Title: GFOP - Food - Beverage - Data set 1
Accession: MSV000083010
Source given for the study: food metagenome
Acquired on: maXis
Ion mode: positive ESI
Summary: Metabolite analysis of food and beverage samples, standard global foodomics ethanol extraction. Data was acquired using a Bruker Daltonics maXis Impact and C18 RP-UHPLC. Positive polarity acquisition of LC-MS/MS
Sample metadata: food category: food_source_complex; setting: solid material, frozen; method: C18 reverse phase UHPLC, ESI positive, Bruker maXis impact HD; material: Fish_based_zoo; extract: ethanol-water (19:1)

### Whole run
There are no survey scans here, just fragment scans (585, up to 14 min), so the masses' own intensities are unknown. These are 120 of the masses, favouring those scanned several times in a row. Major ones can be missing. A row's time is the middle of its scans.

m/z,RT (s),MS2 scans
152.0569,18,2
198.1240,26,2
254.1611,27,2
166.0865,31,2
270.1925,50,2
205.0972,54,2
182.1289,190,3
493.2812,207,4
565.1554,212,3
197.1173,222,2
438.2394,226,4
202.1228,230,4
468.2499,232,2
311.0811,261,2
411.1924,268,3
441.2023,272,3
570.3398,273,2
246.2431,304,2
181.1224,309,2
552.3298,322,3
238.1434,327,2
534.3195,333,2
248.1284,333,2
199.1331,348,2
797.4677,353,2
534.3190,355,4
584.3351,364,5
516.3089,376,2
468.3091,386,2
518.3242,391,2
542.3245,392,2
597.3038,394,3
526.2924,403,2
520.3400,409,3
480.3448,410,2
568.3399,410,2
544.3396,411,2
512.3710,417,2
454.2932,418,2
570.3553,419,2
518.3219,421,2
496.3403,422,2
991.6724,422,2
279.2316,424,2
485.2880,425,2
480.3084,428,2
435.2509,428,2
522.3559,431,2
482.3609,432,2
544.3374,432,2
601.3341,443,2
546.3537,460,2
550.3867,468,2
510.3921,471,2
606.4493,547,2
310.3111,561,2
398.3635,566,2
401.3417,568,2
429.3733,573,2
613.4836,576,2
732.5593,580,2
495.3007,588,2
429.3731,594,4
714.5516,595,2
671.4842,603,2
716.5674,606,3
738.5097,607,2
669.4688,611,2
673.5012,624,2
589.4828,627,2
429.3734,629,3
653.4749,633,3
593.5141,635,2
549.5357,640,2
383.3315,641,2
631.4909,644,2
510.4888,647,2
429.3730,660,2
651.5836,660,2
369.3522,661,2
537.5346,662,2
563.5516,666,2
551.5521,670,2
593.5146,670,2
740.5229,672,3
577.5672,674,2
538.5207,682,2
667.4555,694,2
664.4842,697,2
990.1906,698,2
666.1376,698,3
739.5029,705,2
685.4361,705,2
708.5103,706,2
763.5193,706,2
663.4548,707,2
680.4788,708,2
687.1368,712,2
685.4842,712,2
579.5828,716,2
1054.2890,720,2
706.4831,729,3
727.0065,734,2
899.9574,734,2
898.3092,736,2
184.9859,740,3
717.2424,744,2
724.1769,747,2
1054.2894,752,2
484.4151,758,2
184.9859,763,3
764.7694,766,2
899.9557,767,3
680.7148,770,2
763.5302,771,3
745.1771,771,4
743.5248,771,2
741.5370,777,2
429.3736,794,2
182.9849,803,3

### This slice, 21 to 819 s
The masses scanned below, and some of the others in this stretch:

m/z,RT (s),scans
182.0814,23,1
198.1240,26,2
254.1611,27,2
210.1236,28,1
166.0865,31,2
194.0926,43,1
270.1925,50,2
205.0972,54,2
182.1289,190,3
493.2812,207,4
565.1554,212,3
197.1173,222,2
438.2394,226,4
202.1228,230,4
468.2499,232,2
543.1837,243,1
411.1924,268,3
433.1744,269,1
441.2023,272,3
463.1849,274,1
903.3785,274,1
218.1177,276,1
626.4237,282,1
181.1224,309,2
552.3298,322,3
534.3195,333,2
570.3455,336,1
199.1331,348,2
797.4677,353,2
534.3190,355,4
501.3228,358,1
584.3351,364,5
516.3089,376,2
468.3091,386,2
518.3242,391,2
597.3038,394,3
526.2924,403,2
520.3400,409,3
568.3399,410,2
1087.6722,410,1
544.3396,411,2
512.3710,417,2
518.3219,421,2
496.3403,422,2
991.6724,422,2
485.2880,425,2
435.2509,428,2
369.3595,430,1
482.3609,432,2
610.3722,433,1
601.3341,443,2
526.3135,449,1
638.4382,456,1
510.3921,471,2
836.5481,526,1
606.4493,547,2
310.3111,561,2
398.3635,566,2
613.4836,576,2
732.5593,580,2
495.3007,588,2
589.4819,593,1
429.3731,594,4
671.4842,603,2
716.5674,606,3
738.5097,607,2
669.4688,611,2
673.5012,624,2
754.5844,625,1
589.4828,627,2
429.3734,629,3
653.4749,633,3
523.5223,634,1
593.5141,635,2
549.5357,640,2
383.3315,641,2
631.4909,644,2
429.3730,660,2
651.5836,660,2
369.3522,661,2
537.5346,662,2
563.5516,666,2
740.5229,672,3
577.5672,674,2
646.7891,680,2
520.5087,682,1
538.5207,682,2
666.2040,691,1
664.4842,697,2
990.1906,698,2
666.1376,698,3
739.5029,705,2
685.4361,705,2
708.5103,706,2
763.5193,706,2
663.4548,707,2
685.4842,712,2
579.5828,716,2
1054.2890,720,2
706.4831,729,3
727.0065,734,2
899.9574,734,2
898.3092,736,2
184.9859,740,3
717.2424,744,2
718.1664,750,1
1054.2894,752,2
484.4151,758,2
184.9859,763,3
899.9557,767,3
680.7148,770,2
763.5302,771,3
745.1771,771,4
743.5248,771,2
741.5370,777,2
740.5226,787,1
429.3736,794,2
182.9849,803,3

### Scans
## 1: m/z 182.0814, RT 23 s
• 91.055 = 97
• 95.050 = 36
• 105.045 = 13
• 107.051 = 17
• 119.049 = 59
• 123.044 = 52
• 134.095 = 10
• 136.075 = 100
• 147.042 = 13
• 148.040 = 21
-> [M+H]+ of C9H11NO3, probably Tyrosine, NC(Cc1ccc(O)cc1)C(=O)O.
Structure candidates for C9H11NO3 [M+H]+, most likely first: Tyrosine, NC(Cc1ccc(O)cc1)C(=O)O 88%; not listed 12%
Annotated peaks: m/z 91.055 C7H7+ benzyl/tropylium; m/z 95.050 C6H7O+ (*c1ccc(O)cc1); m/z 119.049 C8H7O+ loss of CH5NO2; m/z 123.044 C7H7O2+ loss of C2H5NO; m/z 136.075 C8H10NO+ tyrosine immonium; m/z 148.040 C8H6NO2+

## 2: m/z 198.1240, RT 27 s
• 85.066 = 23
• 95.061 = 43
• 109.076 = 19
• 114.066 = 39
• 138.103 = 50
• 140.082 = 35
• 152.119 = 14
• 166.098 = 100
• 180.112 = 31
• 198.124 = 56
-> C9H16N3O2+; most likely C9H15N3O2 as [M+H]+. No structure assigned.
Annotated peaks: m/z 85.066 C5H9O+; m/z 95.061 C5H7N2+; m/z 109.076 C6H9N2+ loss of C3H7NO2; m/z 114.066 C4H8N3O+ loss of C5H8O; m/z 138.103 C7H12N3+ loss of C2H4O2; m/z 140.082 C6H10N3O+ loss of C3H6O; m/z 152.119 C8H14N3+ loss of CH2O2; m/z 166.098 C8H12N3O+ loss of CH4O; m/z 180.112 C9H14N3O+ loss of H2O; m/z 198.124 precursor

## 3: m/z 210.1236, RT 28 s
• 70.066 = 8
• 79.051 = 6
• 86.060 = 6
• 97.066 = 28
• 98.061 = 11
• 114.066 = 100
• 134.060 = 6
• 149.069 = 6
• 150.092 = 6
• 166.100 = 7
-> C10H16N3O2+; most likely C10H15N3O2 as [M+H]+. No structure assigned.
Annotated peaks: m/z 86.060 C4H8NO+; m/z 97.066 C6H9O+; m/z 98.061 C5H8NO+; m/z 114.066 C4H8N3O+ loss of C6H8O; m/z 134.060 C8H8NO+ loss of C2H8N2O; m/z 150.092 C9H12NO+ loss of CH4N2O

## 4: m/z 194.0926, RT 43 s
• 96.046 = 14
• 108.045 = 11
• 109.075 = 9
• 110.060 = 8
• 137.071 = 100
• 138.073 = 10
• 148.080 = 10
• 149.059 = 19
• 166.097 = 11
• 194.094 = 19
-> C9H12N3O2+; most likely C9H11N3O2 as [M+H]+. No structure assigned.
Annotated peaks: m/z 108.045 C6H6NO+ loss of C3H6N2O; m/z 109.075 C6H9N2+ loss of C3H3NO2; m/z 110.060 C6H8NO+ loss of C3H4N2O; m/z 137.071 C7H9N2O+ loss of C2H3NO; m/z 166.097 C8H12N3O+ loss of CO; m/z 194.094 precursor

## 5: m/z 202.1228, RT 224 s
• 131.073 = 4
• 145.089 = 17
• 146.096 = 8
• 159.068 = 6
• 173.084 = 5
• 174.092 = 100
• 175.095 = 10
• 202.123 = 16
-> Tentatively 6-ethoxy-2,4-dimethylquinoline, CCOc1ccc2nc(C)cc(C)c2c1 or a related isomer (C13H15NO, [M+H]+). Class: Quinolines and derivatives.
Structure candidates for C13H15NO [M+H]+, most likely first: 6-ethoxy-2,4-dimethylquinoline, CCOc1ccc2nc(C)cc(C)c2c1 46%; not listed 54%
Annotated peaks: m/z 145.089 C10H11N+•; m/z 146.096 C10H12N+ loss of C3H4O; m/z 174.092 C11H12NO+ loss of C2H4; m/z 202.123 precursor

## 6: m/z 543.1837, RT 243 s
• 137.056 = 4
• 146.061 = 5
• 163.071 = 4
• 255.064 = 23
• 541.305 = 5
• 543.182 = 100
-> Best ion formula, uncertain: C26H32NaO11+. Another ion of the same compound would help confirm this.

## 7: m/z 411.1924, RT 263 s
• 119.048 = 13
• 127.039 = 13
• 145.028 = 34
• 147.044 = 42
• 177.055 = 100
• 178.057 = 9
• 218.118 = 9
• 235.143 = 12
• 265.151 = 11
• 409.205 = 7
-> [M+H]+ of C23H26N2O5, probably COc1cc(C=CC(=O)NCCCCNC(=O)C=Cc2ccc(O)cc2)ccc1O.
Structure candidates for C23H26N2O5 [M+H]+, most likely first: COc1cc(C=CC(=O)NCCCCNC(=O)C=Cc2ccc(O)cc2)ccc1O 77%; not listed 23%
Annotated peaks: m/z 119.048 C8H7O+ (*C=Cc1ccc(O)cc1); m/z 127.039 C6H7O3+; m/z 145.028 C9H5O2+; m/z 147.044 C9H7O2+ coumaroyl acylium; m/z 177.055 C10H9O3+ feruloyl acylium; m/z 218.118 C13H16NO2+ (*CCCCNC(=O)C=Cc1ccc(O)cc1)

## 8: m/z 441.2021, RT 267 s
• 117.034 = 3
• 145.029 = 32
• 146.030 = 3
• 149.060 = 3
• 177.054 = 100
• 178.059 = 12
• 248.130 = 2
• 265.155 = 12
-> Level 2: Diferuloyl putrescine | C24H28N2O6 | [M+H]+ | COc1cc(C=CC(=O)NCCCCNC(=O)C=Cc2ccc(O)c(OC)c2)ccc1O.
Annotated peaks: m/z 117.034 C8H5O+; m/z 145.029 C9H5O2+; m/z 149.060 C9H9O2+ (*C=Cc1ccc(O)c(OC)c1); m/z 177.054 C10H9O3+ feruloyl acylium; m/z 265.155 C14H21N2O3+ (*NCCCCNC(=O)C=Cc1ccc(O)c(OC)c1)

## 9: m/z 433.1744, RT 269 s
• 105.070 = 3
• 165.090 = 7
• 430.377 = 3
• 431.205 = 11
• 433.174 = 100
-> Comes out with scan 7, and together they fit one molecule, C23H26N2O5, as [M+H]+ there and [M+Na]+ here. That would make the ion C23H26N2NaO5+.

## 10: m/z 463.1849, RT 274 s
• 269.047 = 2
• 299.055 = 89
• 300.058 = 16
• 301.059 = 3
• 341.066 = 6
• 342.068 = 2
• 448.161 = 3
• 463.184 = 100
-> Comes out with scan 8, and together they fit one molecule, C24H28N2O6, as [M+H]+ there and [M+Na]+ here. [M+Na]+ of C24H28N2O6, probably Diferuloyl putrescine, COc1cc(C=CC(=O)NCCCCNC(=O)C=Cc2ccc(O)c(OC)c2)ccc1O. Another ion of the same compound would help confirm this.
Annotated peaks: m/z 299.055 C16H11O6+; m/z 463.184 precursor

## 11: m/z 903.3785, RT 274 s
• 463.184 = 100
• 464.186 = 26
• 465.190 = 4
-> Comes out with scan 8, and the two masses fit one molecule, C24H28N2O6, as [M+H]+ there and [2M+Na]+ here. [2M+Na]+ of C24H28N2O6, probably Diferuloyl putrescine, COc1cc(C=CC(=O)NCCCCNC(=O)C=Cc2ccc(O)c(OC)c2)ccc1O. Another ion of the same compound would help confirm this.

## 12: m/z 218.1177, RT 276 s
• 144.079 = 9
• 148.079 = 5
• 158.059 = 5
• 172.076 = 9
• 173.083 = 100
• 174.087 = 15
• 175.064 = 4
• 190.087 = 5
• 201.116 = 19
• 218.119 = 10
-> C13H16NO2+; most likely C13H15NO2 as [M+H]+. No structure assigned.
Annotated peaks: m/z 158.059 C10H8NO+ loss of C3H8O; m/z 172.076 C11H10NO+ loss of C2H6O; m/z 173.083 C11H11NO+•; m/z 190.087 C11H12NO2+ loss of C2H4; m/z 201.116 C13H15NO+•; m/z 218.119 precursor

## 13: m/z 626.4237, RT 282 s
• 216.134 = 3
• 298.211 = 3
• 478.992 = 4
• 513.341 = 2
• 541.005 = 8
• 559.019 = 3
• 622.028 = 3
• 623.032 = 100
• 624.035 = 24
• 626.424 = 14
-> Composition C30H56N7O7+; not identified further. This scan alone may not settle the call. Much of the strong signal is not assigned to this ion.

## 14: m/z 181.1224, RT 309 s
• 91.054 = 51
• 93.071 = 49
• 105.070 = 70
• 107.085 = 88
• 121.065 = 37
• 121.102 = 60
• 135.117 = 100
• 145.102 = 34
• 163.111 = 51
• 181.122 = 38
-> [M+H]+ of C11H16O2, probably Dihydroactinidiolide, CC1(C)CCCC2(C)OC(=O)C=C12. Class: Benzofurans.
Structure candidates for C11H16O2 [M+H]+, most likely first: Dihydroactinidiolide, CC1(C)CCCC2(C)OC(=O)C=C12 80%; not listed 20%
Annotated peaks: m/z 91.054 C7H7+ loss of C4H10O2; m/z 93.071 C7H9+ loss of C4H8O2; m/z 105.070 C8H9+ loss of C3H8O2; m/z 107.085 C8H11+ loss of C3H6O2; m/z 121.065 C8H9O+ loss of C3H8O; m/z 121.102 C9H13+ loss of C2H4O2; m/z 135.117 C10H15+ loss of CH2O2; m/z 145.102 C11H13+ loss of 2 H2O; m/z 163.111 C11H15O+ loss of H2O; m/z 181.122 precursor

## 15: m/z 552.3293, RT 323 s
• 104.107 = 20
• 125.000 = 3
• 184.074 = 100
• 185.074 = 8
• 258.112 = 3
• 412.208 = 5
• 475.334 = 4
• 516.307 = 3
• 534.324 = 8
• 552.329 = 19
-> A weak lead: LPC 18:2;O2, C26H50NO9P, [M+H]+.
Annotated peaks: m/z 104.107 C5H14NO+; m/z 184.074 C5H15NO4P+; m/z 412.208 C17H35NO8P+; m/z 552.329 precursor

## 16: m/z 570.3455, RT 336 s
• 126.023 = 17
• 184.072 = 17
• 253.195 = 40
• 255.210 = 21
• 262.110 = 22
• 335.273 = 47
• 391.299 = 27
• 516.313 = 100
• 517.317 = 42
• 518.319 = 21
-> C30H52NO7S+; most likely C30H51NO7S as [M+H]+. No structure assigned.
Annotated peaks: m/z 253.195 C19H25+; m/z 255.210 C19H27+; m/z 262.110 C11H20NO4S+; m/z 391.299 C28H39O+; m/z 516.313 C30H46NO4S+ loss of 3 H2O

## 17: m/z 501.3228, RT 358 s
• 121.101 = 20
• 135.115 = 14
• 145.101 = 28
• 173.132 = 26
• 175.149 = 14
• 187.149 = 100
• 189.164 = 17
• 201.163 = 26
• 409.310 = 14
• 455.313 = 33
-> C30H45O6+; most likely C30H44O6 as [M+H]+. No structure assigned.
Annotated peaks: m/z 121.101 C9H13+; m/z 145.101 C11H13+; m/z 173.132 C13H17+; m/z 175.149 C13H19+; m/z 187.149 C14H19+; m/z 189.164 C14H21+; m/z 201.163 C15H21+; m/z 409.310 C28H41O2+ loss of C2H4O4

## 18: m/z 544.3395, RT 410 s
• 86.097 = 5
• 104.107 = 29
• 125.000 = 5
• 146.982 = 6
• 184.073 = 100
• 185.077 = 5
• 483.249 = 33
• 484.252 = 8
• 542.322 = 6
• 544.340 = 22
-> Likely the lipid LPC 20:4 (C28H50NO7P, [M+H]+).
Annotated peaks: m/z 86.097 C5H12N+; m/z 104.107 C5H14NO+; m/z 125.000 C2H6O4P+; m/z 184.073 C5H15NO4P+; m/z 544.340 precursor

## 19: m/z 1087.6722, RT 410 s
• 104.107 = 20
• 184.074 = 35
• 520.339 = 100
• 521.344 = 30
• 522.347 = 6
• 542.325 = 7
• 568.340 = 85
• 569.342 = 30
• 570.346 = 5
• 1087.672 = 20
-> Elutes with scan 18, and together they fit one molecule, C28H50NO7P, as [M+H]+ there and [2M+H]+ here. The ion is then C56H101N2O14P2+.

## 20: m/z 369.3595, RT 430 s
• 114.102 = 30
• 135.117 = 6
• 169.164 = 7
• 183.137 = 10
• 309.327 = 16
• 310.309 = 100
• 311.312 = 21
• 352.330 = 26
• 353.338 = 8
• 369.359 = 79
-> C21H45N4O+; most likely C21H44N4O as [M+H]+. No structure assigned.
Annotated peaks: m/z 114.102 C5H12N3+; m/z 135.117 C10H15+; m/z 309.327 C20H41N2+ loss of CH4N2O; m/z 369.359 precursor

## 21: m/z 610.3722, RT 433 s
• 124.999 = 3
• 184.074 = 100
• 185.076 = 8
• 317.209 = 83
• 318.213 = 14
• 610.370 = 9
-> A weak lead: PC 21:1;O2, C29H56NO10P, [M+H]+.
Annotated peaks: m/z 184.074 C5H15NO4P+; m/z 610.370 precursor

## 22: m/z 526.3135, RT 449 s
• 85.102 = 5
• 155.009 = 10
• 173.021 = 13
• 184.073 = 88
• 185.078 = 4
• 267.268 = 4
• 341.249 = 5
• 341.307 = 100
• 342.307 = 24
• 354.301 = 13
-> Composition C24H49NO9P+; not identified further.

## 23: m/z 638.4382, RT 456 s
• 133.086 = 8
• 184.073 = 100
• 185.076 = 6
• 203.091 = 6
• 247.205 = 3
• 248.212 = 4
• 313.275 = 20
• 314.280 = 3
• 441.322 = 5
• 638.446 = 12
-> A weak lead: PC O-24:1;O2, C32H64NO9P, [M+H]+.
Annotated peaks: m/z 184.073 C5H15NO4P+; m/z 203.091 C9H15O5+; m/z 441.322 C25H45O6+; m/z 638.446 precursor

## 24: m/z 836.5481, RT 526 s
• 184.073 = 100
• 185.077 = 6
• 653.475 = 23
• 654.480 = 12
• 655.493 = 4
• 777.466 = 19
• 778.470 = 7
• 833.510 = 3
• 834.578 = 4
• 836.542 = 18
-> Tentatively CCCc1oc(CCCCCCCCC(=O)OCC(COP(=O)([O-])OCC[N+](C)(C)C)OC(=O)CCCC=CCC=CCC=CCC=CCCCCCO)c(C)c1C or a related isomer (C46H78NO10P, [M+H]+).
Annotated peaks: m/z 184.073 C5H15NO4P+; m/z 653.475 C34H70O9P+; m/z 836.542 precursor

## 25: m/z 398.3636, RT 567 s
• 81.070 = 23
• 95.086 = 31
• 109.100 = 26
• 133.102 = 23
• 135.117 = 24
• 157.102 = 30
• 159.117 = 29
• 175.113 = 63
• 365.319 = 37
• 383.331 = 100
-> Composition C24H48NO3+; not identified further. This scan alone may not settle the call.
Annotated peaks: m/z 81.070 C6H9+; m/z 95.086 C7H11+; m/z 109.100 C8H13+; m/z 133.102 C10H13+; m/z 135.117 C10H15+; m/z 157.102 C12H13+; m/z 159.117 C12H15+; m/z 175.113 C12H15O+

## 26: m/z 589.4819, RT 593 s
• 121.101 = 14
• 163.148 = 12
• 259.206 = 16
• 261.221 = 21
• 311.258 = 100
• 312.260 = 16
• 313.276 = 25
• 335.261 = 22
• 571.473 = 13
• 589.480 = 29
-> C37H65O5+; most likely C37H64O5 as [M+H]+. No structure assigned.
Annotated peaks: m/z 121.101 C9H13+; m/z 163.148 C12H19+; m/z 259.206 C18H27O+; m/z 261.221 C18H29O+; m/z 311.258 C19H35O3+; m/z 571.473 C37H63O4+ loss of H2O; m/z 589.480 precursor

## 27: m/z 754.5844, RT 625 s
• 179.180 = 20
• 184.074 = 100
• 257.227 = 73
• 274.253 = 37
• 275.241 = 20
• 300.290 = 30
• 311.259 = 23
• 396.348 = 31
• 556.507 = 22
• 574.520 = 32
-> Losses from the precursor: C6H12O6 to 574.520. No formula scored well. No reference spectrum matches.

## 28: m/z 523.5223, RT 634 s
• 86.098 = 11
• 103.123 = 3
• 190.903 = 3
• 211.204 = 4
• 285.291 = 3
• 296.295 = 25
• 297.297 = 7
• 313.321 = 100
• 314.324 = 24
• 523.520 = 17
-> Tentatively N-[5-(tetradecanoylamino)pentyl]tetradecanamide, CCCCCCCCCCCCCC(=O)NCCCCCNC(=O)CCCCCCCCCCCCC or a related isomer (C33H66N2O2, [M+H]+).
Annotated peaks: m/z 86.098 C5H12N+; m/z 296.295 C19H38NO+; m/z 313.321 C19H41N2O+; m/z 523.520 precursor

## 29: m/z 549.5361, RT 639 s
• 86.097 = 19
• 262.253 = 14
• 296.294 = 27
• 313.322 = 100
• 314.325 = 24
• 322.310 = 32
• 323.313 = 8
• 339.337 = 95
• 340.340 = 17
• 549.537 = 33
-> C35H69N2O2+; most likely C35H68N2O2 as [M+H]+. No structure assigned. Class: Fatty Acyls.
Structure candidates for C35H68N2O2 [M+H]+, most likely first: CCCCCCC=CCCCCCCCC(=O)NCCCCCNC(=O)CCCCCCCCCCCCC (in silico) 20%; not listed 80%
Annotated peaks: m/z 86.097 C5H12N+; m/z 262.253 C18H32N+; m/z 296.294 C19H38NO+; m/z 313.322 C19H41N2O+; m/z 322.310 C21H40NO+; m/z 339.337 C21H43N2O+; m/z 549.537 precursor

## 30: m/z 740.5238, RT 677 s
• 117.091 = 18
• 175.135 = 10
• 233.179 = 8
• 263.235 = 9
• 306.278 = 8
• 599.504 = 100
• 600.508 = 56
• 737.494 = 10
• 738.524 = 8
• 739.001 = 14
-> phosphatidylethanolamine; PE 36:4; C41H74NO8P; [M+H]+.
Annotated peaks: m/z 117.091 C6H13O2+; m/z 175.135 C12H17N+•; m/z 306.278 C20H36NO+; m/z 599.504 C39H67O4+

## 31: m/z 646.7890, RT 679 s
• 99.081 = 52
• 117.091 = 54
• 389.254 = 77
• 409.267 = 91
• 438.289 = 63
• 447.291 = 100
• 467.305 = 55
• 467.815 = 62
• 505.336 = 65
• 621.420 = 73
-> Fragments with one fitting formula: 117.091 C6H13O2+, 99.081 C6H11O+. No formula scored well. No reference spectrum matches.

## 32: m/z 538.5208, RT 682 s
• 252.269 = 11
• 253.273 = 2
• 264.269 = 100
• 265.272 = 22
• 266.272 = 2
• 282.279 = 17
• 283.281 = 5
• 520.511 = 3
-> Cer 18:1;O2/16:0, C34H67NO3, [M+H]+; ceramide by its class-specific fragments.
Annotated peaks: m/z 252.269 C17H34N+; m/z 264.269 C18H34N+; m/z 282.279 C18H36NO+

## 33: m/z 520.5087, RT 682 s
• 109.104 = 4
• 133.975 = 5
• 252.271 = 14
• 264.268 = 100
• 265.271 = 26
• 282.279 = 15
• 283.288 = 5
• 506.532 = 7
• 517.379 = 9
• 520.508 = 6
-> Appears at about the same time as scan 32, and the two masses fit one molecule, C34H67NO3, as [M+H]+ there and [M+H-H2O]+ here. Level 3: Cer 18:1;O2/16:0 | C34H67NO3 | [M+H-H2O]+.
Annotated peaks: m/z 264.268 C18H34N+; m/z 282.279 C18H36NO+; m/z 520.508 precursor

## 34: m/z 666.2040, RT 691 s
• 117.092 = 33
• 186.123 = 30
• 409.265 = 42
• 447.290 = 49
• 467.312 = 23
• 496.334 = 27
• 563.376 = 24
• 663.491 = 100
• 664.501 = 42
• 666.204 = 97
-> Fragments with one fitting formula: 117.092 C6H13O2+. No formula scored well. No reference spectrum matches.

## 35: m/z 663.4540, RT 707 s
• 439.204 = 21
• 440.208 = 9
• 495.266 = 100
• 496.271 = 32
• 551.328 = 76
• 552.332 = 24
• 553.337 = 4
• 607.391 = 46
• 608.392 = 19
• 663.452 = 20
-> [M+H]+, C42H63O4P, CC(C)(C)c1ccc(OP(=O)(Oc2ccc(C(C)(C)C)cc2C(C)(C)C)Oc2ccc(C(C)(C)C)cc2C(C)(C)C)c(C(C)(C)C)c1, Tris(2,4-di-tert-butylphenyl)phosphate [level 2] Regioisomers cannot be ruled out by MS2.
Annotated peaks: m/z 439.204 C26H32O4P+; m/z 495.266 C30H40O4P+; m/z 551.328 C34H48O4P+; m/z 607.391 C38H56O4P+ loss of C4H8; m/z 663.452 precursor

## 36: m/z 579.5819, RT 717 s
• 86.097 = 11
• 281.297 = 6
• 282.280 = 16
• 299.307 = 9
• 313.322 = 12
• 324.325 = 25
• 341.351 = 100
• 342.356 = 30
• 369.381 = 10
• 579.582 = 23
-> C37H75N2O2+; most likely C37H74N2O2 as [M+H]+. No structure assigned.

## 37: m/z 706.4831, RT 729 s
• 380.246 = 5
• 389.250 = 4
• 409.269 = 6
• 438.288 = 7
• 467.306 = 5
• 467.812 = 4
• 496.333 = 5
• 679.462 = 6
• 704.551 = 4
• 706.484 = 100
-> No formula scored well. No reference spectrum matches.

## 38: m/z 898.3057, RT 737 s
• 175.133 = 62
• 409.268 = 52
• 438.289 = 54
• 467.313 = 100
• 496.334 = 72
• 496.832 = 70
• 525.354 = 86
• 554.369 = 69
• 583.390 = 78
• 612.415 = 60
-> No formula scored well. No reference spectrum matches.

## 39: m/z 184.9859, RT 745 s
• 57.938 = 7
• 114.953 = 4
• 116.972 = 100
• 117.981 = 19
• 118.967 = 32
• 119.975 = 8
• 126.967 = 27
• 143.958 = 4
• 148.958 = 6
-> Reads as inorganic or metal-containing ion.

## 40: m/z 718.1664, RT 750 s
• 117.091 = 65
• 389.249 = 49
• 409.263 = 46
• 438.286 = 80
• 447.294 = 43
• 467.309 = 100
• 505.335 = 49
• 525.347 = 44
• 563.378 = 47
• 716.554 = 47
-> Fragments with one fitting formula: 117.091 C6H13O2+. No formula scored well. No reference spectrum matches.

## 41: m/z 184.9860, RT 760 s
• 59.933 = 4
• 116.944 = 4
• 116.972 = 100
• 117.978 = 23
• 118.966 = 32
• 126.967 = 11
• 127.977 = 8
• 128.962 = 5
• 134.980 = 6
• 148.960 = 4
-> Reads as inorganic or metal-containing ion.

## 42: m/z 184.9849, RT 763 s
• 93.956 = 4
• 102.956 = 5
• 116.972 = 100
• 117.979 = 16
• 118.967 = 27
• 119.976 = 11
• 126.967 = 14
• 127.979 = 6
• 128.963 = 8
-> Reads as inorganic or metal-containing ion.

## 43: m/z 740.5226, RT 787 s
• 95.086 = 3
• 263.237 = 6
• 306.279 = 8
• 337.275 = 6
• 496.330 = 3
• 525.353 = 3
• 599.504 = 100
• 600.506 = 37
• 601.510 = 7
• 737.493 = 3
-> Fragments are those of a phosphatidylethanolamine. Mass fits PE 36:4, C41H74NO8P, as [M+H]+.
Annotated peaks: m/z 263.237 C18H31O+; m/z 306.279 C20H36NO+; m/z 599.504 C39H67O4+

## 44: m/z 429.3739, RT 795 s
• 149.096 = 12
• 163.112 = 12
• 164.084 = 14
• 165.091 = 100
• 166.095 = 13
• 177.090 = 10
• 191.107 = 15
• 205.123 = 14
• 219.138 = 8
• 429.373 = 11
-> C29H49O2+; most likely C29H48O2 as [M+H]+. No structure assigned.
Annotated peaks: m/z 149.096 C10H13O+; m/z 163.112 C11H15O+; m/z 164.084 C10H12O2+•; m/z 165.091 C10H13O2+; m/z 177.090 C11H13O2+; m/z 191.107 C12H15O2+; m/z 205.123 C13H17O2+; m/z 219.138 C14H19O2+; m/z 429.373 precursor

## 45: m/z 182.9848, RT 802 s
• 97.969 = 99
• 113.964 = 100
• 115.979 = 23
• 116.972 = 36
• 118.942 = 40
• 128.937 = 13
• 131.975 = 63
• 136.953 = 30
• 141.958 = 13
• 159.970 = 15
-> Reads as inorganic or metal-containing ion.

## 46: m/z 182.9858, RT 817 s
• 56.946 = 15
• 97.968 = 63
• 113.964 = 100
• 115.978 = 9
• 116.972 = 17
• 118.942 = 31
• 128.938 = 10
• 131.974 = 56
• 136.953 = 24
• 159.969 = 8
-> Reads as inorganic or metal-containing ion.

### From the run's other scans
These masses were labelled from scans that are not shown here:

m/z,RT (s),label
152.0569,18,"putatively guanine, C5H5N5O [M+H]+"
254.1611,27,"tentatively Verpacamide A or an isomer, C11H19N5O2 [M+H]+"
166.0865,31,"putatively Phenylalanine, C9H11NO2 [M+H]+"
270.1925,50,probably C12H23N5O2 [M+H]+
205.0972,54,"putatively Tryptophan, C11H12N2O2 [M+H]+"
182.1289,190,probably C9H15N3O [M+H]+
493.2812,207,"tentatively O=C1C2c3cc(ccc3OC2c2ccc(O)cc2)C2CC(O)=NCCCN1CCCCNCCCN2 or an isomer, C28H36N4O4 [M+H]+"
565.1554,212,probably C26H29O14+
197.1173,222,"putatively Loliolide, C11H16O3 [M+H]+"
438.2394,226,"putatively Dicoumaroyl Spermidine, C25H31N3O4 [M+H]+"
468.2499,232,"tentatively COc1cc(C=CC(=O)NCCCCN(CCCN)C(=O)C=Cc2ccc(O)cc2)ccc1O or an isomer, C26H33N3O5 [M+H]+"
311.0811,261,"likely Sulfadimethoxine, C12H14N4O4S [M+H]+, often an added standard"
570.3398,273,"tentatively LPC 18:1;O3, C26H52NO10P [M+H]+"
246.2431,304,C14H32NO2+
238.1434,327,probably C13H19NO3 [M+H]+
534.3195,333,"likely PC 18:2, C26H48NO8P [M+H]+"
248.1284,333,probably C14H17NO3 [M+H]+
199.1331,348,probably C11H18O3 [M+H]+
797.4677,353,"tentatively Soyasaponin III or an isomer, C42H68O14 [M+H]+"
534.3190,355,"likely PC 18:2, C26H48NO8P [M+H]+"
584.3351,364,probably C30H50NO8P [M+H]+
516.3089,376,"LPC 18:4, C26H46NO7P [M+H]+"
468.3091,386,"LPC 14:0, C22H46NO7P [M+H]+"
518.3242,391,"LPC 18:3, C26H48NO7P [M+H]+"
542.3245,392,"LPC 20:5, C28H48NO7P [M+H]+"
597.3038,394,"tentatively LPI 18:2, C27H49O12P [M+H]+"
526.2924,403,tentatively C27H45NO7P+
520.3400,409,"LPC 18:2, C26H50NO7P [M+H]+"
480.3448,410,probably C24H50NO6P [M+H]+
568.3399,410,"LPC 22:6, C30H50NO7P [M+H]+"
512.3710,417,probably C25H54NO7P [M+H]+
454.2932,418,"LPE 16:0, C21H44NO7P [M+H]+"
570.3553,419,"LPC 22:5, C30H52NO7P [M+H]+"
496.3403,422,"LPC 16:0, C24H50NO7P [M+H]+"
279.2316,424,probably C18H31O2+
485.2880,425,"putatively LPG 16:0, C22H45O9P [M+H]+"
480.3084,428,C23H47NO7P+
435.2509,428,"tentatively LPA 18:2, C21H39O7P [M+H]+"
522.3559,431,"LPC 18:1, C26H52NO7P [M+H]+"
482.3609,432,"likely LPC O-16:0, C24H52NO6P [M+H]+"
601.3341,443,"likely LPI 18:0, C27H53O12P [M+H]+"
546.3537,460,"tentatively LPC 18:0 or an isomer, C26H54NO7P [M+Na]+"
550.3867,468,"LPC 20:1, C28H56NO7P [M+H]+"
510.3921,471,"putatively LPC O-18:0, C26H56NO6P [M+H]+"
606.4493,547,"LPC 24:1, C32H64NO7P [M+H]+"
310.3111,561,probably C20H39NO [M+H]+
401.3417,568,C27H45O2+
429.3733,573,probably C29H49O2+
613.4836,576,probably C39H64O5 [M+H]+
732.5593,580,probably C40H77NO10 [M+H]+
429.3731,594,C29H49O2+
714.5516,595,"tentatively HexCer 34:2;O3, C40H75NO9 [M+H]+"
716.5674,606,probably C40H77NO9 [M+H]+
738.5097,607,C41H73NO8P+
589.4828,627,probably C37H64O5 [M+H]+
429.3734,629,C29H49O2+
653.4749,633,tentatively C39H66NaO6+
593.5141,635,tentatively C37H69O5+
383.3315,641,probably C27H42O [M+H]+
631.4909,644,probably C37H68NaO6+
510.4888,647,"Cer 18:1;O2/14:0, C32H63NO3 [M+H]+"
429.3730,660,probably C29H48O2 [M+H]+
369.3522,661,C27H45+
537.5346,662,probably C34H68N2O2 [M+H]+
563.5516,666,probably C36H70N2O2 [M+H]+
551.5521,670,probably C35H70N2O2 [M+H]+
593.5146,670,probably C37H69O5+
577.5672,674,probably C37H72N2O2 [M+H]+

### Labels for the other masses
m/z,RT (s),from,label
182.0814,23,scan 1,"likely Tyrosine, C9H11NO3 [M+H]+"
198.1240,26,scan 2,probably C9H15N3O2 [M+H]+
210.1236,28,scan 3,probably C10H15N3O2 [M+H]+
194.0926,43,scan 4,probably C9H11N3O2 [M+H]+
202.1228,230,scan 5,"tentatively 6-ethoxy-2,4-dimethylquinoline or an isomer, C13H15NO [M+H]+"
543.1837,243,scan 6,tentatively C26H32NaO11+
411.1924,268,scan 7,"likely COc1cc(C=CC(=O)NCCCCNC(=O)C=Cc2ccc(O)cc2)ccc1O, C23H26N2O5 [M+H]+"
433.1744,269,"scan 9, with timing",probably [M+Na]+ of the molecule that gives 411.1924 (C23H26N2O5)
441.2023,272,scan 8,"putatively Diferuloyl putrescine, C24H28N2O6 [M+H]+"
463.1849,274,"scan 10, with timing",probably [M+Na]+ of the molecule that gives 441.2023 (putatively Diferuloyl putrescine)
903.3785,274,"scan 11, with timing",probably [2M+Na]+ of the molecule that gives 441.2023 (putatively Diferuloyl putrescine)
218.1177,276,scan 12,probably C13H15NO2 [M+H]+
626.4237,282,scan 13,probably C30H56N7O7+ (the spectrum may be mixed)
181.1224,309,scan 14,"likely Dihydroactinidiolide, C11H16O2 [M+H]+"
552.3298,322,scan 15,"tentatively LPC 18:2;O2, C26H50NO9P [M+H]+"
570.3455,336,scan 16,probably C30H51NO7S [M+H]+
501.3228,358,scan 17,probably C30H44O6 [M+H]+
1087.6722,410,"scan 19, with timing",probably [2M+H]+ of the molecule that gives 544.3396 (likely LPC 20:4)
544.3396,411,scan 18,"likely LPC 20:4, C28H50NO7P [M+H]+"
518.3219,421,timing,probably [M+Na]+ of the molecule that gives 496.3403 (LPC 16:0)
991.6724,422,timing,probably [2M+H]+ of the molecule that gives 496.3403 (LPC 16:0)
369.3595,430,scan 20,probably C21H44N4O [M+H]+
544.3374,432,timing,probably [M+Na]+ of the molecule that gives 522.3559 (LPC 18:1)
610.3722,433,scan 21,"tentatively PC 21:1;O2, C29H56NO10P [M+H]+"
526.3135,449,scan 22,probably C24H49NO9P+
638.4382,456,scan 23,"tentatively PC O-24:1;O2, C32H64NO9P [M+H]+"
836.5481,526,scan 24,"tentatively CCCc1oc(CCCCCCCCC(=O)OCC(COP(=O)([O-])OCC[N+](C)(C)C)OC(=O)CCCC=CCC=CCC=CCC=CCCCCCO)c(C)c1C or an isomer, C46H78NO10P [M+H]+"
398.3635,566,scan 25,probably C24H48NO3+
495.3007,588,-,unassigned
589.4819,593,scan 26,probably C37H64O5 [M+H]+
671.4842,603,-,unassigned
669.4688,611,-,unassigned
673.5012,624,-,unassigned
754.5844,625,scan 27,unassigned
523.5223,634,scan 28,"tentatively N-[5-(tetradecanoylamino)pentyl]tetradecanamide or an isomer, C33H66N2O2 [M+H]+"
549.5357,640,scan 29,probably C35H68N2O2 [M+H]+
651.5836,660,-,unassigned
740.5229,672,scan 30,"PE 36:4, C41H74NO8P [M+H]+"
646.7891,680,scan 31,unassigned
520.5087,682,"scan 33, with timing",probably [M+H-H2O]+ of the molecule that gives 538.5207 (Cer 18:1;O2/16:0)
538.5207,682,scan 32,"Cer 18:1;O2/16:0, C34H67NO3 [M+H]+"
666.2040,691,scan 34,unassigned
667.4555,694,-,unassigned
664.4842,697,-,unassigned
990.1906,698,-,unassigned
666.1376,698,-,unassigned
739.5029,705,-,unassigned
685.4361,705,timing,"probably [M+Na]+ of the molecule that gives 663.4548 (putatively Tris(2,4-di-tert-butylphenyl)phosphate), usually a lab contaminant"
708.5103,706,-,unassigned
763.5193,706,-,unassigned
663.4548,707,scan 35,"putatively Tris(2,4-di-tert-butylphenyl)phosphate, C42H63O4P [M+H]+, usually a lab contaminant"
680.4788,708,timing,"probably [M+NH4]+ of the molecule that gives 663.4548 (putatively Tris(2,4-di-tert-butylphenyl)phosphate), usually a lab contaminant"
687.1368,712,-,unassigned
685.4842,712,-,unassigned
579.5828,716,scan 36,probably C37H74N2O2 [M+H]+
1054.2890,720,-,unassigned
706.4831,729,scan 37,unassigned
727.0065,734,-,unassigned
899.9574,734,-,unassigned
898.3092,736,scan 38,unassigned
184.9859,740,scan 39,probably an inorganic or metal-containing ion
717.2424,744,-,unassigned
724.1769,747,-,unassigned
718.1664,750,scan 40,unassigned
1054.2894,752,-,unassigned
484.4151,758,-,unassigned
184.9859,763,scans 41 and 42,probably an inorganic or metal-containing ion
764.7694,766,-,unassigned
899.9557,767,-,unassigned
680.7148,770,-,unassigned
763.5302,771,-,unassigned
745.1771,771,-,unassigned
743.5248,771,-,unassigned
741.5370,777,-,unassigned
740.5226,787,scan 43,"PE 36:4, C41H74NO8P [M+H]+"
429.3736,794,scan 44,probably C29H48O2 [M+H]+
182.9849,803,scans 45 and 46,probably an inorganic or metal-containing ion

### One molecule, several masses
- At 268 s, 2 masses probably come from one molecule, likely COc1cc(C=CC(=O)NCCCCNC(=O)C=Cc2ccc(O)cc2)ccc1O (C23H26N2O5): 411.1924 [M+H]+ and 433.1744 [M+Na]+.
- At 272 s, 3 masses probably come from one molecule, putatively Diferuloyl putrescine (C24H28N2O6): 441.2023 [M+H]+, 463.1849 [M+Na]+ and 903.3785 [2M+Na]+.
- At 411 s, 2 masses probably come from one molecule, likely LPC 20:4 (C28H50NO7P): 544.3396 [M+H]+ and 1087.6722 [2M+H]+.
- At 422 s, 3 masses probably come from one molecule, LPC 16:0 (C24H50NO7P): 496.3403 [M+H]+, 518.3219 [M+Na]+ and 991.6724 [2M+H]+.
- At 431 s, 2 masses probably come from one molecule, LPC 18:1 (C26H52NO7P): 522.3559 [M+H]+ and 544.3374 [M+Na]+.
- At 682 s, 2 masses probably come from one molecule, Cer 18:1;O2/16:0 (C34H67NO3): 538.5207 [M+H]+ and 520.5087 [M+H-H2O]+.
- At 707 s, 3 masses probably come from one molecule, putatively Tris(2,4-di-tert-butylphenyl)phosphate (C42H63O4P), usually a lab contaminant: 663.4548 [M+H]+, 685.4361 [M+Na]+ and 680.4788 [M+NH4]+.